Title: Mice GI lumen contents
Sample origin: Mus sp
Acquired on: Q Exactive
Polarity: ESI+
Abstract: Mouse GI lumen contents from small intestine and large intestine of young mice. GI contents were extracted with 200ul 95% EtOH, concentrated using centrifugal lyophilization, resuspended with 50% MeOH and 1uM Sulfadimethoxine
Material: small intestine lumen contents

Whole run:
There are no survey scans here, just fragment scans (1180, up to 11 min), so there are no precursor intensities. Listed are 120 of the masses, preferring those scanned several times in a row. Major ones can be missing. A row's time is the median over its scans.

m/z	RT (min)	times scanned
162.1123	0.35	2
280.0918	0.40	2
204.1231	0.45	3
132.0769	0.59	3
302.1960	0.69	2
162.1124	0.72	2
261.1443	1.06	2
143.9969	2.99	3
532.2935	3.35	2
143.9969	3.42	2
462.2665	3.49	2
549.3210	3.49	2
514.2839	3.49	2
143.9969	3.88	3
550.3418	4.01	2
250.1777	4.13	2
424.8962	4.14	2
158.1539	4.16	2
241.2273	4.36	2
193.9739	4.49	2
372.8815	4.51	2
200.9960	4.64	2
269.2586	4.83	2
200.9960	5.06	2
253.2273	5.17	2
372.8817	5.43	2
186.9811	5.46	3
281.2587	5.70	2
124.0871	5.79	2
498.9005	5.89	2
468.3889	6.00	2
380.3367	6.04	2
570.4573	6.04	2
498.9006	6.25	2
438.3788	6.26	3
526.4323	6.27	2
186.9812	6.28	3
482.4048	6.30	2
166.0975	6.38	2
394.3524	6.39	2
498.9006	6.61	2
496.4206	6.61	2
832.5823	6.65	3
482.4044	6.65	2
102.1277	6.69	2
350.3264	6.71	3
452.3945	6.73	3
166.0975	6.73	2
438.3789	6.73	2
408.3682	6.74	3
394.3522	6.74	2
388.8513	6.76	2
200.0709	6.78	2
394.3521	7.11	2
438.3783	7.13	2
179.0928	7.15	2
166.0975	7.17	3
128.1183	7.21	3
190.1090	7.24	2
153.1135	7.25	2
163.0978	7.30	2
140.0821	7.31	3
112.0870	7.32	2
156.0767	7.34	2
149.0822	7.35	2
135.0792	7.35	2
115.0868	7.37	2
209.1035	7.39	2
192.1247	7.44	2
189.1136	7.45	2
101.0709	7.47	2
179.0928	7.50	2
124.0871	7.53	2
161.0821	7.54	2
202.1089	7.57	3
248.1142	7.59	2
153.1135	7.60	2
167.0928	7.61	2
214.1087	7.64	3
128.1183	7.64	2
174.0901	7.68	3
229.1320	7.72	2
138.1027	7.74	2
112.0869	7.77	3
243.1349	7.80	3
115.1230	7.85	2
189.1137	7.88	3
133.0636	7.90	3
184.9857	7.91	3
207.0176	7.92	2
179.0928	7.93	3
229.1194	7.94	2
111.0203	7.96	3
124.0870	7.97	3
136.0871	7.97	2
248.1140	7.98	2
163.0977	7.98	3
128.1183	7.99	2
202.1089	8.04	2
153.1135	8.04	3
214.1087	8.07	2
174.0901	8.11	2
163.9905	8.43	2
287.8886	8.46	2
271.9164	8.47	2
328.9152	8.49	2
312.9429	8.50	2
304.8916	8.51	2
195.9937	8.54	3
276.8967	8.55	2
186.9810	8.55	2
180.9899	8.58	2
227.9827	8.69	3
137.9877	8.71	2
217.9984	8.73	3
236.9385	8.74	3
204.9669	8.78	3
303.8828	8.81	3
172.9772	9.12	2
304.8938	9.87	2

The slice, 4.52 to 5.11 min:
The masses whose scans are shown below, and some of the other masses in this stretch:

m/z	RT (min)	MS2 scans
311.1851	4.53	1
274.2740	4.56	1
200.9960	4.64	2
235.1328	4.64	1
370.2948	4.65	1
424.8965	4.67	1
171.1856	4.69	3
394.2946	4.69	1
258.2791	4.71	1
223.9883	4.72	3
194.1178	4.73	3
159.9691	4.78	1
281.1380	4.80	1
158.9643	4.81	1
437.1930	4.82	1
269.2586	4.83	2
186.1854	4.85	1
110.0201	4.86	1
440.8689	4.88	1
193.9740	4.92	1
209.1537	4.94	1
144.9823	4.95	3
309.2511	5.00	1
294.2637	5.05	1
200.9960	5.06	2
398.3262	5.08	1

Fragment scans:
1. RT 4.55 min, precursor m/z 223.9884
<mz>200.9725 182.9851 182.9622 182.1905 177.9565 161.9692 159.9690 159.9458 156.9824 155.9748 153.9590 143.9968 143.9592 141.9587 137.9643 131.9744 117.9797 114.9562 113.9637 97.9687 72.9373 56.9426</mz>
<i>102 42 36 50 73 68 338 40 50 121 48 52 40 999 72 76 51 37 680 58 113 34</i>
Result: Reads as inorganic or metal-containing ion. Estimated probability 0.80.

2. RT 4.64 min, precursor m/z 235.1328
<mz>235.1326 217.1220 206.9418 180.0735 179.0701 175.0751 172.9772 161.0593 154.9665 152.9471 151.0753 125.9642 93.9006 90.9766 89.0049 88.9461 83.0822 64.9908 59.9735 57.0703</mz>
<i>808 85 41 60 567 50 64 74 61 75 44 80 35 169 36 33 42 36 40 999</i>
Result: Likely formula C14H18O3 ([M+H]+, ion C14H19O3+). Estimated probability 0.95.
Fragment ions: 57.0703 C4H9+ (C10H10O3 lost) | 151.0753 C9H11O2+ (C5H8O lost) | 161.0593 C10H9O2+ (C4H10O lost) | 175.0751 C11H11O2+ (C3H8O lost) | 179.0701 C10H11O3+ (C4H8 lost) | 217.1220 C14H17O2+ (H2O lost) | 235.1326 C14H19O3+ precursor
Ranked candidates for C14H18O3 [M+H]+: 9% 7-tert-butyl-5,8-dihydroxy-3,4-dihydro-2H-naphthalen-1-one, CC(C)(C)c1cc(O)c2c(c1O)C(=O)CCC2 | 4% 1-(3-acetyl-5-tert-butyl-2-hydroxyphenyl)ethanone, CC(=O)c1cc(C(C)(C)C)cc(C(C)=O)c1O | 4% CC(C)(C)c1cc(C(=O)O)c(O)c2c1CCC2 | 83% other

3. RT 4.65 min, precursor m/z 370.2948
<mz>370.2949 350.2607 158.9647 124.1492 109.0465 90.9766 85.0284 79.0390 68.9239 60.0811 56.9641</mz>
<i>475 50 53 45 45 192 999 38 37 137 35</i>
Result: Ion formula C21H40NO4+; adduct and structure open. Estimated probability 0.97. Class: Fatty Acyls. A better scan would help confirm this.
Fragment ions: 60.0811 C3H10N+ | 85.0284 C4H5O2+ | 370.2949 C21H40NO4+ precursor

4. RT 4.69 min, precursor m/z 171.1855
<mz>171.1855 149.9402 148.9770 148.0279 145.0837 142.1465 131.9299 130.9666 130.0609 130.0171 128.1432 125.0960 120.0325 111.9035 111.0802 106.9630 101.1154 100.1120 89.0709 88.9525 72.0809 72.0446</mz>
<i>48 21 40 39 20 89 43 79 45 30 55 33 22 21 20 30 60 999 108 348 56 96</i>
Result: Likely formula C10H22N2 ([M+H]+, ion C10H23N2+). A better scan would help confirm this. Estimated probability 0.80.
Fragment ions: 72.0809 C4H10N+ (C6H13N lost) | 100.1120 C6H14N+ (C4H9N lost) | 128.1432 C8H18N+ (C2H5N lost) | 171.1855 C10H23N2+ precursor

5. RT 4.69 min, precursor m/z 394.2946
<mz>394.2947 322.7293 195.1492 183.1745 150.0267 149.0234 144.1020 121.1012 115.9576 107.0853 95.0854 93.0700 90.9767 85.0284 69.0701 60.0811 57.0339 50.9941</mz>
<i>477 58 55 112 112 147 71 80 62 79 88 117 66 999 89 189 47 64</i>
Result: Ion formula probably C23H40NO4+. Estimated probability 0.89. Class: Fatty Acyls. A better scan would help confirm this.
Fragment ions: 57.0339 C3H5O+ | 60.0811 C3H10N+ | 69.0701 C5H9+ | 85.0284 C4H5O2+ | 93.0700 C7H9+ | 95.0854 C7H11+ | 107.0853 C8H11+ | 121.1012 C9H13+ | 144.1020 C7H14NO2+ | 149.0234 C8H5O3+ | 183.1745 C12H23O+ | 394.2947 C23H40NO4+ precursor

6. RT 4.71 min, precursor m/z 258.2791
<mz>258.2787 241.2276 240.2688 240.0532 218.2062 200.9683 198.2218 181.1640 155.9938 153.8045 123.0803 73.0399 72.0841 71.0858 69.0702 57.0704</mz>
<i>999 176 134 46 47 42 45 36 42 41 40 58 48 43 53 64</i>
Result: Ion formula probably C16H36NO+.

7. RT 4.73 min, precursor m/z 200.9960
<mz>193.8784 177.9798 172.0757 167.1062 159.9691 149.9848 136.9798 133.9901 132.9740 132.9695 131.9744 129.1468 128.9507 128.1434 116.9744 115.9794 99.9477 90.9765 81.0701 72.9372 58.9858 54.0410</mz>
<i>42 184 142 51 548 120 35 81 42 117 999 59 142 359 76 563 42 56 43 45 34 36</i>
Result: Reads as inorganic or metal-containing ion. Estimated probability 0.80.

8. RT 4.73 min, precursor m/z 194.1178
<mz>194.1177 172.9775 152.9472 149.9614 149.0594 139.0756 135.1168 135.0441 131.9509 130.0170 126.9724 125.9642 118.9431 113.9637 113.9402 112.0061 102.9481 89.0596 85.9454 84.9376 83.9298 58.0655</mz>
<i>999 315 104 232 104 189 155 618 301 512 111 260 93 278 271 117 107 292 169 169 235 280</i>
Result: Likely formula C11H15NO2 ([M+H]+, ion C11H16NO2+). Much of the strong signal is not assigned to this ion.

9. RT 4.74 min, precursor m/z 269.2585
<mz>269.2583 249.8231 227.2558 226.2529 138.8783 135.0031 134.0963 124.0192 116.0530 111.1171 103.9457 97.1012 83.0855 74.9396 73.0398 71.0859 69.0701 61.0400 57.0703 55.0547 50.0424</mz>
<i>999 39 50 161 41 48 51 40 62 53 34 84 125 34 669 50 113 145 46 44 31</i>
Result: Likely formula C16H32N2O ([M+H]+, ion C16H33N2O+). Estimated probability 0.80.
Fragment ions: 55.0547 C4H7+ | 57.0703 C4H9+ | 69.0701 C5H9+ | 71.0859 C5H11+ (C11H22N2O lost) | 73.0398 C2H5N2O+ (C14H28 lost) | 83.0855 C6H11+ (C10H22N2O lost) | 97.1012 C7H13+ (C9H20N2O lost) | 111.1171 C8H15+ (C8H18N2O lost) | 134.0963 C9H12N+ | 226.2529 C15H32N+ (HNCO lost) | 269.2583 C16H33N2O+ precursor

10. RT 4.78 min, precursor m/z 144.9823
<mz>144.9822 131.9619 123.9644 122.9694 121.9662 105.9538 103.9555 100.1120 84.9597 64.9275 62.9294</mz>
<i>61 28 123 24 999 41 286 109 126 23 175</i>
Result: Reads as inorganic or metal-containing ion. Estimated probability 0.80.

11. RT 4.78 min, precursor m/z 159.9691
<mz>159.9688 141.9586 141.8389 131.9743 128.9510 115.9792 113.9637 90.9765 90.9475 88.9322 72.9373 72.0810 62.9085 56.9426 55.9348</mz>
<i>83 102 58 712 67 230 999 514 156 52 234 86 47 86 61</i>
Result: Reads as inorganic or metal-containing ion. Estimated probability 0.80.

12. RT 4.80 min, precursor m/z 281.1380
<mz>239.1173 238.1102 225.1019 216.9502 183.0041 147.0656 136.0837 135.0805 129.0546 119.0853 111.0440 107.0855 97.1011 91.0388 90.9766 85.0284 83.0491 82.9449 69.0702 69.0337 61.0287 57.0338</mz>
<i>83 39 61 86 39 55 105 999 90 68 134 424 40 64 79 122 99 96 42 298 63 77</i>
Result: Ion formula C15H21O5+; adduct and structure open. Estimated probability 1.00.
Fragment ions: 57.0338 C3H5O+ | 61.0287 C2H5O2+ | 69.0337 C4H5O+ | 69.0702 C5H9+ | 83.0491 C5H7O+ (C10H14O4 lost) | 85.0284 C4H5O2+ (C11H16O3 lost) | 91.0388 C3H7O3+ (C12H14O2 lost) | 107.0855 C8H11+ (C7H10O5 lost) | 111.0440 C6H7O2+ (C9H14O3 lost) | 119.0853 C9H11+ (C6H10O5 lost) | 129.0546 C6H9O3+ (C9H12O2 lost) | 135.0805 C9H11O+ (C6H10O4 lost) | 147.0656 C6H11O4+ (C9H10O lost)

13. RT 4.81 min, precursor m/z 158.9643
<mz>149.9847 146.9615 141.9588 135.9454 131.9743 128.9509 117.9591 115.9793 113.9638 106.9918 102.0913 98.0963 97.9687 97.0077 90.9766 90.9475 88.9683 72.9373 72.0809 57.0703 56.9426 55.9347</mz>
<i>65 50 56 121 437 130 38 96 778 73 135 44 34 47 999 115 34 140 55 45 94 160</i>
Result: Reads as salt cluster ion. Estimated probability 0.80.

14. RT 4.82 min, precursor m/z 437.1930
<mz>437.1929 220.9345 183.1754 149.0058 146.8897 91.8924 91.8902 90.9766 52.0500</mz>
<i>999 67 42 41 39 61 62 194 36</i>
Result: Ion formula probably C24H30NaO6+. This ion alone may not settle the call.

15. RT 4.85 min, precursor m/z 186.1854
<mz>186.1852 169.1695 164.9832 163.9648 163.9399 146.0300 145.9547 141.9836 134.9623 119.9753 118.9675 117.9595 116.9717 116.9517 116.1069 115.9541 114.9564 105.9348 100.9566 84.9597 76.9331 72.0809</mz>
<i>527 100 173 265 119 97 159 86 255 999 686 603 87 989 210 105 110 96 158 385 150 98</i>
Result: Ion formula probably C11H24NO+. Much of the strong signal is not assigned to this ion.

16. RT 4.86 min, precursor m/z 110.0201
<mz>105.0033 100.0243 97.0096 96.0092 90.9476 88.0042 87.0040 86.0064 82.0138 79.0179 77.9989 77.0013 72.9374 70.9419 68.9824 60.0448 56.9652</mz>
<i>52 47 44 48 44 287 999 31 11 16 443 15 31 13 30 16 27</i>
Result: Reads as inorganic or metal-containing ion. Estimated probability 0.91.

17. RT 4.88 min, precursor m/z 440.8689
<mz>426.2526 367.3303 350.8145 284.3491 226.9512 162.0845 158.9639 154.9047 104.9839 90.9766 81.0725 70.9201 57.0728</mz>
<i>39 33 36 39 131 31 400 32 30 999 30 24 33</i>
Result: Reads as inorganic or metal-containing ion. Estimated probability 0.80.

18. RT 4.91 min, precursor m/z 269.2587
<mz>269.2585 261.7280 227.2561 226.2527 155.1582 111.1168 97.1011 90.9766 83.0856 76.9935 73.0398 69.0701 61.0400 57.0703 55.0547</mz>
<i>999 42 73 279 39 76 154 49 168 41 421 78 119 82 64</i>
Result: Likely formula C16H32N2O ([M+H]+, ion C16H33N2O+). Estimated probability 0.80.
Fragment ions: 55.0547 C4H7+ | 57.0703 C4H9+ | 69.0701 C5H9+ | 73.0398 C2H5N2O+ (C14H28 lost) | 83.0856 C6H11+ (C10H22N2O lost) | 97.1011 C7H13+ (C9H20N2O lost) | 111.1168 C8H15+ (C8H18N2O lost) | 226.2527 C15H32N+ (HNCO lost) | 269.2585 C16H33N2O+ precursor

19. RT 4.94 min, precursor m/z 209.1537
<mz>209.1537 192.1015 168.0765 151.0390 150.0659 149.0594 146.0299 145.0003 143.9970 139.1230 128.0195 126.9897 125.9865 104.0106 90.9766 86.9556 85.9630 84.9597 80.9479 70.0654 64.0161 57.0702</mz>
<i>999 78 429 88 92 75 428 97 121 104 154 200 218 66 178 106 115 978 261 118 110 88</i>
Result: Fragments with one fitting formula: 139.1230 C8H15N2+, 57.0702 C4H9+.

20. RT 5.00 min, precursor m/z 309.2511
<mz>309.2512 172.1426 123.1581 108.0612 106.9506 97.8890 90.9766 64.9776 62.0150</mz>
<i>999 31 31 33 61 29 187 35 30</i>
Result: Ion formula probably C16H34N2NaO2+. This ion alone may not settle the call.

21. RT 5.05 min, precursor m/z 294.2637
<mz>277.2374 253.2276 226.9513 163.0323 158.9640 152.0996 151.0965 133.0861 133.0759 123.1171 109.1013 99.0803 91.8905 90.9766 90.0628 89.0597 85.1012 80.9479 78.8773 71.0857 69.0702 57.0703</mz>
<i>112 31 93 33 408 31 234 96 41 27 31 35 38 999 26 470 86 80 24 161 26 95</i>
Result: Likely formula C15H32O4 ([M+NH4]+, ion C15H36NO4+). Much of the strong signal is not assigned to this ion.

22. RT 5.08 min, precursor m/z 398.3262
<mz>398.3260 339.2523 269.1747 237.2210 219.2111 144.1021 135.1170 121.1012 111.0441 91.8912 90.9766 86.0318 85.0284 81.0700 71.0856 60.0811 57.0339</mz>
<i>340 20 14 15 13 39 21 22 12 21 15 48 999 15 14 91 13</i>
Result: Ion formula C23H44NO4+; adduct and structure open. Estimated probability 1.00.
Fragment ions: 60.0811 C3H10N+ | 85.0284 C4H5O2+ | 398.3260 C23H44NO4+ precursor

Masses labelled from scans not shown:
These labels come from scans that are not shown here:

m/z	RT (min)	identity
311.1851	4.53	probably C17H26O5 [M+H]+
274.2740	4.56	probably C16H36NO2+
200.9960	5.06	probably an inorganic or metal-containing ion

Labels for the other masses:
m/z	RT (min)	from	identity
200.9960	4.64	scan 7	probably an inorganic or metal-containing ion
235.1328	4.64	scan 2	probably C14H18O3 [M+H]+
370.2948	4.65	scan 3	probably C21H40NO4+
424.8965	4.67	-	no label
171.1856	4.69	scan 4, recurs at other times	probably C10H22N2 [M+H]+ (perhaps background, or a peak's tail)
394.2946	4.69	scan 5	tentatively C23H40NO4+
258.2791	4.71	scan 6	tentatively C16H36NO+
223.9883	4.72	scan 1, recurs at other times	probably an inorganic or metal-containing ion (perhaps background, or a peak's tail)
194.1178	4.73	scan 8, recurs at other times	probably C11H15NO2 [M+H]+ (the spectrum may be mixed) (perhaps background, or a peak's tail)
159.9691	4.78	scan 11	probably an inorganic or metal-containing ion
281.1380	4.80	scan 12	C15H21O5+
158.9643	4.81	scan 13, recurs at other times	probably a salt cluster ion (perhaps background, or a peak's tail)
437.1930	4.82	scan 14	tentatively C24H30NaO6+
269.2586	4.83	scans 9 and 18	probably C16H32N2O [M+H]+
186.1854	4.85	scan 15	tentatively C11H24NO+ (the spectrum may be mixed)
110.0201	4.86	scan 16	probably an inorganic or metal-containing ion
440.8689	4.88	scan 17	probably an inorganic or metal-containing ion
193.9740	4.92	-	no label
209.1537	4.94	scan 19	no label
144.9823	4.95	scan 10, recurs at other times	probably an inorganic or metal-containing ion (perhaps background, or a peak's tail)
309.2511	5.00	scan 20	tentatively C16H34N2NaO2+
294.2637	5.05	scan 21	probably C15H32O4 [M+NH4]+ (the spectrum may be mixed)
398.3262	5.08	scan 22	C23H44NO4+